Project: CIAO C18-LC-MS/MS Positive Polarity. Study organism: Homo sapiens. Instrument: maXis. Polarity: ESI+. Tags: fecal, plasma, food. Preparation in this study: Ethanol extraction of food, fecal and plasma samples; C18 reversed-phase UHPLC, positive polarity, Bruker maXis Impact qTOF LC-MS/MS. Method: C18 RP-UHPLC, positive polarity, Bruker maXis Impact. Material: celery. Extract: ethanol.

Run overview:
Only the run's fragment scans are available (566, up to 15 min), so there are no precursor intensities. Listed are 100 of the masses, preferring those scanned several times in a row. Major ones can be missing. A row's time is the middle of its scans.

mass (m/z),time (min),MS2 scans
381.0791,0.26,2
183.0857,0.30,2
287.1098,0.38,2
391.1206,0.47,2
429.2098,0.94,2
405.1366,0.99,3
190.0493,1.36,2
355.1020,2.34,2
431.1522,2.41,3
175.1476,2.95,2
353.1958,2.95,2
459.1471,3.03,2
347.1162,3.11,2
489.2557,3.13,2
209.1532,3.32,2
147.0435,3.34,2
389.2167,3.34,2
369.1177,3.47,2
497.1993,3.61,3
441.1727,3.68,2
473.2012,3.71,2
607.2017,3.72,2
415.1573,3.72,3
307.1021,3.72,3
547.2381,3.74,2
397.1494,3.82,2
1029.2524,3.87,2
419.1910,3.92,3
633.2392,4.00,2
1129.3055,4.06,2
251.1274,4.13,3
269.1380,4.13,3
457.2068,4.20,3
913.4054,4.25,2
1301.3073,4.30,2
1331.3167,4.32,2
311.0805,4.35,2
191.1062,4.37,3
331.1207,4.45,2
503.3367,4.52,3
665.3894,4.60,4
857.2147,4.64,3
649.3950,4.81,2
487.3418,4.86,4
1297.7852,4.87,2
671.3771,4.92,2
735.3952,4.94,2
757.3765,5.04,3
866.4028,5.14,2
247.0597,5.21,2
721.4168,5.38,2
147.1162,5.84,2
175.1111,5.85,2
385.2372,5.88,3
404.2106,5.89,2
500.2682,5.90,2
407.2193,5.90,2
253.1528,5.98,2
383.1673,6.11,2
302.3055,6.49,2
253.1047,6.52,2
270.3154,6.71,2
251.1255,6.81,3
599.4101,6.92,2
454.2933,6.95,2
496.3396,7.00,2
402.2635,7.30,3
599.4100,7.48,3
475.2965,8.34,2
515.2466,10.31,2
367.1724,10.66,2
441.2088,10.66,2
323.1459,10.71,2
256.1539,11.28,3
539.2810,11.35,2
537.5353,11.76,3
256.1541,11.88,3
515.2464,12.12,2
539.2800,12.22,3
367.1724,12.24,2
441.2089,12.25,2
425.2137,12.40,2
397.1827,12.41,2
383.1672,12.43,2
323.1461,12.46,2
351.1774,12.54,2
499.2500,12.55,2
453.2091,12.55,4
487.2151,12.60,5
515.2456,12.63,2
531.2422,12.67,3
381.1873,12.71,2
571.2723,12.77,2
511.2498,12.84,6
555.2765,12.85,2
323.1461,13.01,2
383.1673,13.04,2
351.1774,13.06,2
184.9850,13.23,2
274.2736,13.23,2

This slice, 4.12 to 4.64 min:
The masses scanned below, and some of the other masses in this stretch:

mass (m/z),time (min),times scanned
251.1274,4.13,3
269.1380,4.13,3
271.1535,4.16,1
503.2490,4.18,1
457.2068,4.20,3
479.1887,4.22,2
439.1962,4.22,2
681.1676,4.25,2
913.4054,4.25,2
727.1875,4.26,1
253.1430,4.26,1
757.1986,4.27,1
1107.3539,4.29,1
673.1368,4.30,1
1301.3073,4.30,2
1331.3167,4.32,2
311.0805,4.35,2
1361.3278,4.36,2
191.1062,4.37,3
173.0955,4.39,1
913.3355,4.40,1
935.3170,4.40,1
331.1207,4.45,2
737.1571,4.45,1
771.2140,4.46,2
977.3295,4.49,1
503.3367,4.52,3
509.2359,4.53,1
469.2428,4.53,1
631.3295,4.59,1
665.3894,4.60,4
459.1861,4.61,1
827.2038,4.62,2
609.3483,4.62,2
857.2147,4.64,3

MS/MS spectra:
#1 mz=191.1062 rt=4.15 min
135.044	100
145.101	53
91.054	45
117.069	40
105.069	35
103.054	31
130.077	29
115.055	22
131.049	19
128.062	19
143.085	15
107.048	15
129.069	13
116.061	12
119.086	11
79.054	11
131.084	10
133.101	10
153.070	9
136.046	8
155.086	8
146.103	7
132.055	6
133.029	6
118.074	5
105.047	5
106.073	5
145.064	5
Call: [M+H]+ of C12H14O2: Butylphthalide, CCCCC1OC(=O)c2ccccc21, or an isomer much like it.
Fragment ions: m/z 79.054 C6H7+ (C6H8O2 lost); m/z 91.054 C7H7+ (C5H8O2 lost); m/z 103.054 C8H7+ (C4H8O2 lost); m/z 105.069 C8H9+ (C4H6O2 lost); m/z 107.048 C7H7O+ (C5H8O lost); m/z 117.069 C9H9+ (C3H6O2 lost); m/z 119.086 C9H11+ (C3H4O2 lost); m/z 128.062 C10H8+•; m/z 129.069 C10H9+ (C2H6O2 lost); m/z 130.077 C10H10+•; m/z 131.049 C9H7O+ (C3H8O lost); m/z 133.101 C10H13+ (C2H2O2 lost); m/z 135.044 C8H7O2+ (C4H8 lost); m/z 143.085 C11H11+ (CH4O2 lost); m/z 145.064 C10H9O+ (C2H6O lost); m/z 145.101 C11H13+ (CH2O2 lost); m/z 155.086 C12H11+ (2 H2O lost)
Ranked candidates for C12H14O2 [M+H]+: Butylphthalide, CCCCC1OC(=O)c2ccccc21 (0.42); other (0.58)

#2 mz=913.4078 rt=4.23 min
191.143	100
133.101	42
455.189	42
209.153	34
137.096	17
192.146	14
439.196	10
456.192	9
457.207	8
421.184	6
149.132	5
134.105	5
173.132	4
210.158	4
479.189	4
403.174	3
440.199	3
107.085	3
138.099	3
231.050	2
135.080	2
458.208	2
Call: Best ion formula, uncertain: C44H65O20+.
Fragment ions: m/z 133.101 C10H13+; m/z 137.096 C9H13O+; m/z 149.132 C11H17+; m/z 173.132 C13H17+; m/z 191.143 C13H19O+; m/z 209.153 C13H21O2+; m/z 421.184 C22H29O8+; m/z 439.196 C22H31O9+; m/z 455.189 C22H31O10+; m/z 457.207 C22H33O10+; m/z 479.189 C24H31O10+

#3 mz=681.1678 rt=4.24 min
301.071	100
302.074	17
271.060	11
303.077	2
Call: Tentatively Chrysoeriol 7-O-(6''-malonyl-apiosyl-glucoside), COc1cc(-c2cc(=O)c3c(O)cc(OC4OC(COC(=O)CC(=O)O)C(O)C(O)C4OC4OCC(O)(CO)C4O)cc3o2)ccc1O or a related isomer (C30H32O18, [M+H]+).
Fragment ions: m/z 271.060 C15H11O5+; m/z 301.071 C16H13O6+

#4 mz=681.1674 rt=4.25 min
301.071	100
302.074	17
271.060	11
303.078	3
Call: Tentatively Chrysoeriol 7-O-(6''-malonyl-apiosyl-glucoside), COc1cc(-c2cc(=O)c3c(O)cc(OC4OC(COC(=O)CC(=O)O)C(O)C(O)C4OC4OCC(O)(CO)C4O)cc3o2)ccc1O or a related isomer (C30H32O18, [M+H]+). Likely class: Flavonoids.
Fragment ions: m/z 271.060 C15H11O5+; m/z 301.071 C16H13O6+

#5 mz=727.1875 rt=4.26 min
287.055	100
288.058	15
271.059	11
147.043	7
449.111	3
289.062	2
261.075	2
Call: Best ion formula, uncertain: C35H35O17+.
Fragment ions: m/z 147.043 C9H7O2+; m/z 271.059 C15H11O5+; m/z 287.055 C15H11O6+
Ranked candidates: O=C(C=Cc1ccc(O)cc1)OCC1OC(Oc2cc3c(O)cc(O)cc3[o+]c2-c2ccc(O)c(O)c2)C(OC2OCC(O)C(O)C2O)C(O)C1O as [M]+ (0.16); O=C(C=Cc1ccc(O)cc1)OCC1OC(Oc2cc3c(O)cc(O)cc3[o+]c2-c2ccc(O)c(O)c2)C(OC2OC(CO)C(O)C2O)C(O)C1O as [M]+ (0.05); O=C(C=Cc1ccc(O)cc1)OCC1OC(Oc2cc3c(O)cc(=O)cc-3oc2-c2ccc(O)c(O)c2)C(OC2OCC(O)C(O)C2O)C(O)C1O as [M+H]+ (0.03); other (0.76)

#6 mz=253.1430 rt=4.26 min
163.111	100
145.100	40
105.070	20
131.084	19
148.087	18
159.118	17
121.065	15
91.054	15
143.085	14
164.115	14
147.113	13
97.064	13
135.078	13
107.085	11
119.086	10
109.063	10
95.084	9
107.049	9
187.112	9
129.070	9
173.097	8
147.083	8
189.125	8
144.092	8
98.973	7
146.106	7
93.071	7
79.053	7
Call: Likely formula C14H20O4 ([M+H]+, ion C14H21O4+).
Fragment ions: m/z 79.053 C6H7+ (C8H14O4 lost); m/z 91.054 C7H7+ (C7H14O4 lost); m/z 95.084 C7H11+ (C7H10O4 lost); m/z 97.064 C6H9O+ (C8H12O3 lost); m/z 105.070 C8H9+ (C6H12O4 lost); m/z 107.049 C7H7O+ (C7H14O3 lost); m/z 107.085 C8H11+ (C6H10O4 lost); m/z 119.086 C9H11+ (C5H10O4 lost); m/z 121.065 C8H9O+ (C6H12O3 lost); m/z 129.070 C10H9+; m/z 143.085 C11H11+; m/z 145.100 C11H13+ (C3H8O4 lost); m/z 163.111 C11H15O+ (C3H6O3 lost); m/z 187.112 C13H15O+
Ranked candidates for C14H20O4 [M+H]+: CC1CCC2(OCCO2)C2(C)CC(O)C(=O)C=C12 (0.19); other (0.81)

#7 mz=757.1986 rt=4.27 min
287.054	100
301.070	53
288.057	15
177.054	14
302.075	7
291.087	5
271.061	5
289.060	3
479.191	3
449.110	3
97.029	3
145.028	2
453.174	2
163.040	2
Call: Likely formula C36H37O18 ([M]+, ion C36H37O18+).
Fragment ions: m/z 177.054 C10H9O3+; m/z 287.054 C15H11O6+; m/z 301.070 C16H13O6+
Ranked candidates: COc1cc(C=CC(=O)OCC2OC(Oc3cc4c(O)cc(O)cc4[o+]c3-c3ccc(O)c(O)c3)C(OC3OCC(O)C(O)C3O)C(O)C2O)ccc1O as [M]+ (in silico) (0.16); COc1cc(C=CC(=O)OCC2(O)COC(OC3C(Oc4cc(O)c5c(=O)cc(-c6ccc(O)c(O)c6)oc5c4)OC(CO)C(O)C3O)C2O)ccc1O as [M+H]+ (0.03); other (0.81)

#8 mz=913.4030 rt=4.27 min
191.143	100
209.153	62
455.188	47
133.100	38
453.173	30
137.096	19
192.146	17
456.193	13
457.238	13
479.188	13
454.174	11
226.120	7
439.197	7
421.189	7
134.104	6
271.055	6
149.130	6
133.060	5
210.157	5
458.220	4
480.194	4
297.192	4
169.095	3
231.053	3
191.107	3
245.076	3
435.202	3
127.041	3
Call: Best ion formula, uncertain: C44H65O20+.
Fragment ions: m/z 133.100 C10H13+; m/z 137.096 C9H13O+; m/z 191.143 C13H19O+; m/z 209.153 C13H21O2+; m/z 421.189 C15H33O13+; m/z 439.197 C22H31O9+; m/z 453.173 C22H29O10+; m/z 455.188 C22H31O10+; m/z 479.188 C24H31O10+

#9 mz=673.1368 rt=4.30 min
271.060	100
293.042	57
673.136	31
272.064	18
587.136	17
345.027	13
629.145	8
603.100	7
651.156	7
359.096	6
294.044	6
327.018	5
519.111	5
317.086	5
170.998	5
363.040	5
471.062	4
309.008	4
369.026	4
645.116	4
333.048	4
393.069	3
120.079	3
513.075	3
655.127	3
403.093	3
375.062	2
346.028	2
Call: Tentatively Malonylapiin, O=C(O)CC(=O)OCC1OC(Oc2cc(O)c3c(=O)cc(-c4ccc(O)cc4)oc3c2)C(OC2OCC(O)(CO)C2O)C(O)C1O or a related isomer (C29H30O17, [M+Na]+).
Fragment ions: m/z 271.060 C15H11O5+; m/z 293.042 C15H10NaO5+; m/z 309.008 C9H9O12+; m/z 317.086 C13H17O9+; m/z 359.096 C15H19O10+; m/z 369.026 C9H14NaO14+; m/z 471.062 C15H19O17+; m/z 587.136 C26H28NaO14+ (C3H2O3 lost); m/z 629.145 C28H30NaO15+ (CO2 lost); m/z 673.136 precursor
Ranked candidates for C29H30O17 [M+Na]+: Malonylapiin, O=C(O)CC(=O)OCC1OC(Oc2cc(O)c3c(=O)cc(-c4ccc(O)cc4)oc3c2)C(OC2OCC(O)(CO)C2O)C(O)C1O (0.10); other (0.90)

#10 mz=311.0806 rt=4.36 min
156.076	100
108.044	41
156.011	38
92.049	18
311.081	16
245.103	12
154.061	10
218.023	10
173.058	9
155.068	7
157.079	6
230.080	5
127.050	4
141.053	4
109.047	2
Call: Likely Sulfadimethoxine, COc1cc(NS(=O)(=O)c2ccc(N)cc2)nc(OC)n1 (C12H14N4O4S, [M+H]+).
Fragment ions: m/z 92.049 C6H6N+; m/z 108.044 C6H6NO+; m/z 154.061 C6H8N3O2+ (C6H7NO2S lost); m/z 156.011 C6H6NO2S+ (C6H9N3O2 lost); m/z 156.076 C6H10N3O2+ (C6H5NO2S lost); m/z 218.023 C6H8N3O4S+ (C6H7N lost); m/z 245.103 C12H13N4O2+ (H2O2S lost); m/z 311.081 precursor
Ranked candidates for C12H14N4O4S [M+H]+: Sulfadimethoxine, COc1cc(NS(=O)(=O)c2ccc(N)cc2)nc(OC)n1 (0.79); sulphamoprine, COc1cc(OC)nc(NS(=O)(=O)c2ccc(N)cc2)n1 (0.09); Sulfadoxine, COc1ncnc(NS(=O)(=O)c2ccc(N)cc2)c1OC (0.05); other (0.07)

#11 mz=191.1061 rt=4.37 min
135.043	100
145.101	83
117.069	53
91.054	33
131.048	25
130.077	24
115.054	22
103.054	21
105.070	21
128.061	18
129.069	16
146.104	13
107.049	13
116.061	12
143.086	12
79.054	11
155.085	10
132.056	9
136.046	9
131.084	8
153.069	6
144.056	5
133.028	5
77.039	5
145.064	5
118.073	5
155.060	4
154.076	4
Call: Composition C12H15O2+; not identified further.
Fragment ions: m/z 77.039 C6H5+ (C6H10O2 lost); m/z 79.054 C6H7+ (C6H8O2 lost); m/z 91.054 C7H7+ (C5H8O2 lost); m/z 103.054 C8H7+ (C4H8O2 lost); m/z 105.070 C8H9+ (C4H6O2 lost); m/z 107.049 C7H7O+ (C5H8O lost); m/z 115.054 C9H7+ (C3H8O2 lost); m/z 116.061 C9H8+•; m/z 117.069 C9H9+ (C3H6O2 lost); m/z 128.061 C10H8+•; m/z 129.069 C10H9+ (C2H6O2 lost); m/z 130.077 C10H10+•; m/z 131.048 C9H7O+ (C3H8O lost); m/z 133.028 C8H5O2+ (C4H10 lost); m/z 135.043 C8H7O2+ (C4H8 lost); m/z 143.086 C11H11+ (CH4O2 lost); m/z 145.064 C10H9O+ (C2H6O lost); m/z 145.101 C11H13+ (CH2O2 lost); m/z 155.085 C12H11+ (2 H2O lost)

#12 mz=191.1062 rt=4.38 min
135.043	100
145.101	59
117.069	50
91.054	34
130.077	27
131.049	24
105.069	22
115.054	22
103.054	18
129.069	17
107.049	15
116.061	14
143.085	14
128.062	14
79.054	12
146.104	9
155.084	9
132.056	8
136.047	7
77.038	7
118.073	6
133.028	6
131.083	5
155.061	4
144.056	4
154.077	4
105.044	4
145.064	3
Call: Composition C12H15O2+; not identified further.
Fragment ions: m/z 77.038 C6H5+ (C6H10O2 lost); m/z 79.054 C6H7+ (C6H8O2 lost); m/z 91.054 C7H7+ (C5H8O2 lost); m/z 103.054 C8H7+ (C4H8O2 lost); m/z 105.069 C8H9+ (C4H6O2 lost); m/z 107.049 C7H7O+ (C5H8O lost); m/z 115.054 C9H7+ (C3H8O2 lost); m/z 116.061 C9H8+•; m/z 117.069 C9H9+ (C3H6O2 lost); m/z 128.062 C10H8+•; m/z 129.069 C10H9+ (C2H6O2 lost); m/z 130.077 C10H10+•; m/z 131.049 C9H7O+ (C3H8O lost); m/z 133.028 C8H5O2+ (C4H10 lost); m/z 135.043 C8H7O2+ (C4H8 lost); m/z 143.085 C11H11+ (CH4O2 lost); m/z 145.101 C11H13+ (CH2O2 lost); m/z 155.084 C12H11+ (2 H2O lost)

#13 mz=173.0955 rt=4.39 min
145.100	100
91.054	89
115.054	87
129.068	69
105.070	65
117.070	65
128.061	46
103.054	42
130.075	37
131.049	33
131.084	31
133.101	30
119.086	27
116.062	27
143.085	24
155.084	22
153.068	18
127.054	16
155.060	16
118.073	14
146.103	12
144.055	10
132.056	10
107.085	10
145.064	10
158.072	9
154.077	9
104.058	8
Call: This mass peaks at the same time as that of scan 1, and the two masses fit one molecule, C12H14O2, as [M+H]+ there and [M+H-H2O]+ here. So this ion is probably C12H13O+.
Fragment ions: m/z 91.054 C7H7+ (C5H6O lost); m/z 103.054 C8H7+ (C4H6O lost); m/z 105.070 C8H9+ (C4H4O lost); m/z 107.085 C8H11+ (C4H2O lost); m/z 115.054 C9H7+ (C3H6O lost); m/z 116.062 C9H8+•; m/z 117.070 C9H9+ (C3H4O lost); m/z 119.086 C9H11+ (C3H2O lost); m/z 127.054 C10H7+ (C2H6O lost); m/z 128.061 C10H8+•; m/z 131.049 C9H7O+ (C3H6 lost); m/z 131.084 C10H11+ (C2H2O lost); m/z 143.085 C11H11+ (CH2O lost); m/z 145.064 C10H9O+ (C2H4 lost); m/z 145.100 C11H13+ (CO lost); m/z 155.084 C12H11+ (H2O lost)

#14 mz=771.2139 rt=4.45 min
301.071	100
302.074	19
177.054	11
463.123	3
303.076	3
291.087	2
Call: Composition C37H39O18+; not identified further.
Fragment ions: m/z 177.054 C10H9O3+; m/z 301.071 C16H13O6+

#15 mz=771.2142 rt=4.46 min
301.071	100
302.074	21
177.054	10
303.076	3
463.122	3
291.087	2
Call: Composition C37H39O18+; not identified further.
Fragment ions: m/z 177.054 C10H9O3+; m/z 301.071 C16H13O6+

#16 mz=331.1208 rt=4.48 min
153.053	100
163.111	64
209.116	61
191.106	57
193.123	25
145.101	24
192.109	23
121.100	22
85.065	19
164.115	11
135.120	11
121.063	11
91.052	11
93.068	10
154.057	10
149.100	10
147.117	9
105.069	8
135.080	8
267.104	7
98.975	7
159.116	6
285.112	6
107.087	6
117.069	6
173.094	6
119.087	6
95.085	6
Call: Best ion formula, uncertain: C15H23O6S+.
Fragment ions: m/z 85.065 C5H9O+; m/z 95.085 C7H11+; m/z 98.975 H3O4S+; m/z 105.069 C8H9+; m/z 117.069 C9H9+; m/z 121.100 C9H13+; m/z 135.080 C9H11O+ (C6H12O5S lost); m/z 145.101 C11H13+ (C4H10O6S lost); m/z 147.117 C11H15+ (C4H8O6S lost); m/z 149.100 C7H17OS+ (C8H6O5 lost); m/z 153.053 C8H9O3+ (C7H14O3S lost); m/z 159.116 C12H15+ (C3H8O6S lost); m/z 163.111 C11H15O+ (C4H8O5S lost); m/z 191.106 C12H15O2+ (C3H8O4S lost); m/z 209.116 C12H17O3+ (C3H6O3S lost); m/z 267.104 C14H19O3S+ (CH2O2 + H2O lost)

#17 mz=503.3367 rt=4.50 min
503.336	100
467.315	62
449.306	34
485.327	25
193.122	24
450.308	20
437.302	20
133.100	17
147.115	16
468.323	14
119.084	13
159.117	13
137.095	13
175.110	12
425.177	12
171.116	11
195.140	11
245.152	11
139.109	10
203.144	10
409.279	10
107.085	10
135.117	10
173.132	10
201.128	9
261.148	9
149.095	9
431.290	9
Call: Best ion formula, uncertain: C30H47O6+.
Fragment ions: m/z 107.085 C8H11+; m/z 133.100 C10H13+; m/z 135.117 C10H15+; m/z 137.095 C9H13O+; m/z 147.115 C11H15+; m/z 149.095 C10H13O+; m/z 159.117 C12H15+; m/z 171.116 C13H15+; m/z 173.132 C13H17+; m/z 193.122 C12H17O2+; m/z 245.152 C16H21O2+; m/z 261.148 C16H21O3+; m/z 437.302 C29H41O3+; m/z 467.315 C30H43O4+ (2 H2O lost); m/z 468.323 C30H44O4+•; m/z 485.327 C30H45O5+ (H2O lost); m/z 503.336 precursor
Ranked candidates for C30H46O6 [M+H]+: CC1(C)CC2C3=CCC4C5(C)CC(O)C(O)C(C)(CO)C5CCC4(C)C3(C)CC(O)C23CC1OC3=O (0.14); other (0.86)

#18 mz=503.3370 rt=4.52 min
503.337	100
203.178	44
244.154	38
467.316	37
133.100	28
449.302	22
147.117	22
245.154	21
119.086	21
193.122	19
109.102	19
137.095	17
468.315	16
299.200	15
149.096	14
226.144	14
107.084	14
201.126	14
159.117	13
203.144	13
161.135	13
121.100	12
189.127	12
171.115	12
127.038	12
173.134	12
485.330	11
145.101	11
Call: Best ion formula, uncertain: C30H47O6+.
Fragment ions: m/z 109.102 C8H13+; m/z 119.086 C9H11+; m/z 121.100 C9H13+; m/z 127.038 C6H7O3+; m/z 133.100 C10H13+; m/z 145.101 C11H13+; m/z 147.117 C11H15+; m/z 149.096 C10H13O+; m/z 159.117 C12H15+; m/z 189.127 C13H17O+; m/z 193.122 C12H17O2+; m/z 201.126 C14H17O+; m/z 203.178 C15H23+; m/z 245.154 C16H21O2+; m/z 299.200 C20H27O2+; m/z 449.302 C30H41O3+ (3 H2O lost); m/z 503.337 precursor

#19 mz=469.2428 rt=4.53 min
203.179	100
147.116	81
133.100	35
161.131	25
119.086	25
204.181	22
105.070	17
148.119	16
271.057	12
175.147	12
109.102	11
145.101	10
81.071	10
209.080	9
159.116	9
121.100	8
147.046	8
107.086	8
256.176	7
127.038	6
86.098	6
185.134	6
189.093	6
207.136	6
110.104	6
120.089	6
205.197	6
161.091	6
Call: Best ion formula, uncertain: C24H37O9+.
Fragment ions: m/z 105.070 C8H9+; m/z 127.038 C6H7O3+; m/z 133.100 C10H13+; m/z 145.101 C11H13+; m/z 147.116 C11H15+; m/z 159.116 C12H15+; m/z 161.131 C12H17+; m/z 175.147 C13H19+; m/z 203.179 C15H23+; m/z 209.080 C11H13O4+

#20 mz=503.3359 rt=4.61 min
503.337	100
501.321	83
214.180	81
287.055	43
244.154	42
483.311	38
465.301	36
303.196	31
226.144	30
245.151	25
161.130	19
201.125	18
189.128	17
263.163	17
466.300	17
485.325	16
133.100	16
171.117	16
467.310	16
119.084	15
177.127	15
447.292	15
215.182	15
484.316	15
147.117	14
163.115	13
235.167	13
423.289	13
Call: Composition C30H47O6+; not identified further.

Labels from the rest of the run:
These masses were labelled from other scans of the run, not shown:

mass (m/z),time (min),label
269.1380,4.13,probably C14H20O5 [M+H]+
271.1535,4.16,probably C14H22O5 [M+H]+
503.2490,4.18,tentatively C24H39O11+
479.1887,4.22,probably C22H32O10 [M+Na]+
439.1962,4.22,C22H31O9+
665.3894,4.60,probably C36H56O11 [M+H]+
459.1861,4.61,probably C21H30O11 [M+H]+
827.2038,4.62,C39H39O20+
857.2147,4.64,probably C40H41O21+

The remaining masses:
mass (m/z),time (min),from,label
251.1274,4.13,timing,probably [M+H-H2O]+ of the molecule that gives 269.1380 (C14H20O5)
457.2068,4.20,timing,probably [M+H]+ of the molecule that gives 479.1887 (C22H32O10)
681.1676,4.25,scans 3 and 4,"tentatively Chrysoeriol 7-O-(6''-malonyl-apiosyl-glucoside) or an isomer, C30H32O18 [M+H]+"
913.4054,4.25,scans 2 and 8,tentatively C44H65O20+
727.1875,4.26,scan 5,tentatively C35H35O17+
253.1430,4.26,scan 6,probably C14H20O4 [M+H]+
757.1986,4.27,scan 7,probably C36H37O18 [M]+
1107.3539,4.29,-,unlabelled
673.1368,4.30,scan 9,"tentatively Malonylapiin or an isomer, C29H30O17 [M+Na]+"
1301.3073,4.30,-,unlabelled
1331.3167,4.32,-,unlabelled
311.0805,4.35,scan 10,"likely Sulfadimethoxine, C12H14N4O4S [M+H]+, often an added standard"
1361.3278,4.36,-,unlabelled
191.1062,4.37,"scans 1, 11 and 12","Butylphthalide or an isomer, C12H14O2 [M+H]+"
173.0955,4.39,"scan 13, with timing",probably [M+H-H2O]+ of the molecule that gives 191.1062 (Butylphthalide or an isomer)
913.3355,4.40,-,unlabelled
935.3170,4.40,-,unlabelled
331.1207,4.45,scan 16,tentatively C15H23O6S+
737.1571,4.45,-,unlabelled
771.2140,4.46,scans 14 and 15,C37H39O18+
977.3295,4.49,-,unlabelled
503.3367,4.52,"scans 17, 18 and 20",tentatively C30H47O6+
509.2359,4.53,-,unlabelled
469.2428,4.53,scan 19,tentatively C24H37O9+
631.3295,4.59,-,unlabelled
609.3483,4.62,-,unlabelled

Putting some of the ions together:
- At 4.13 min, 2 masses probably come from one molecule, C14H20O5: 269.1380 [M+H]+ and 251.1274 [M+H-H2O]+.
- At 4.22 min, 2 masses probably come from one molecule, C22H32O10: 479.1887 [M+Na]+ and 457.2068 [M+H]+.
- At 4.37 min, 2 masses probably come from one molecule, Butylphthalide or an isomer (C12H14O2): 191.1062 [M+H]+ and 173.0955 [M+H-H2O]+.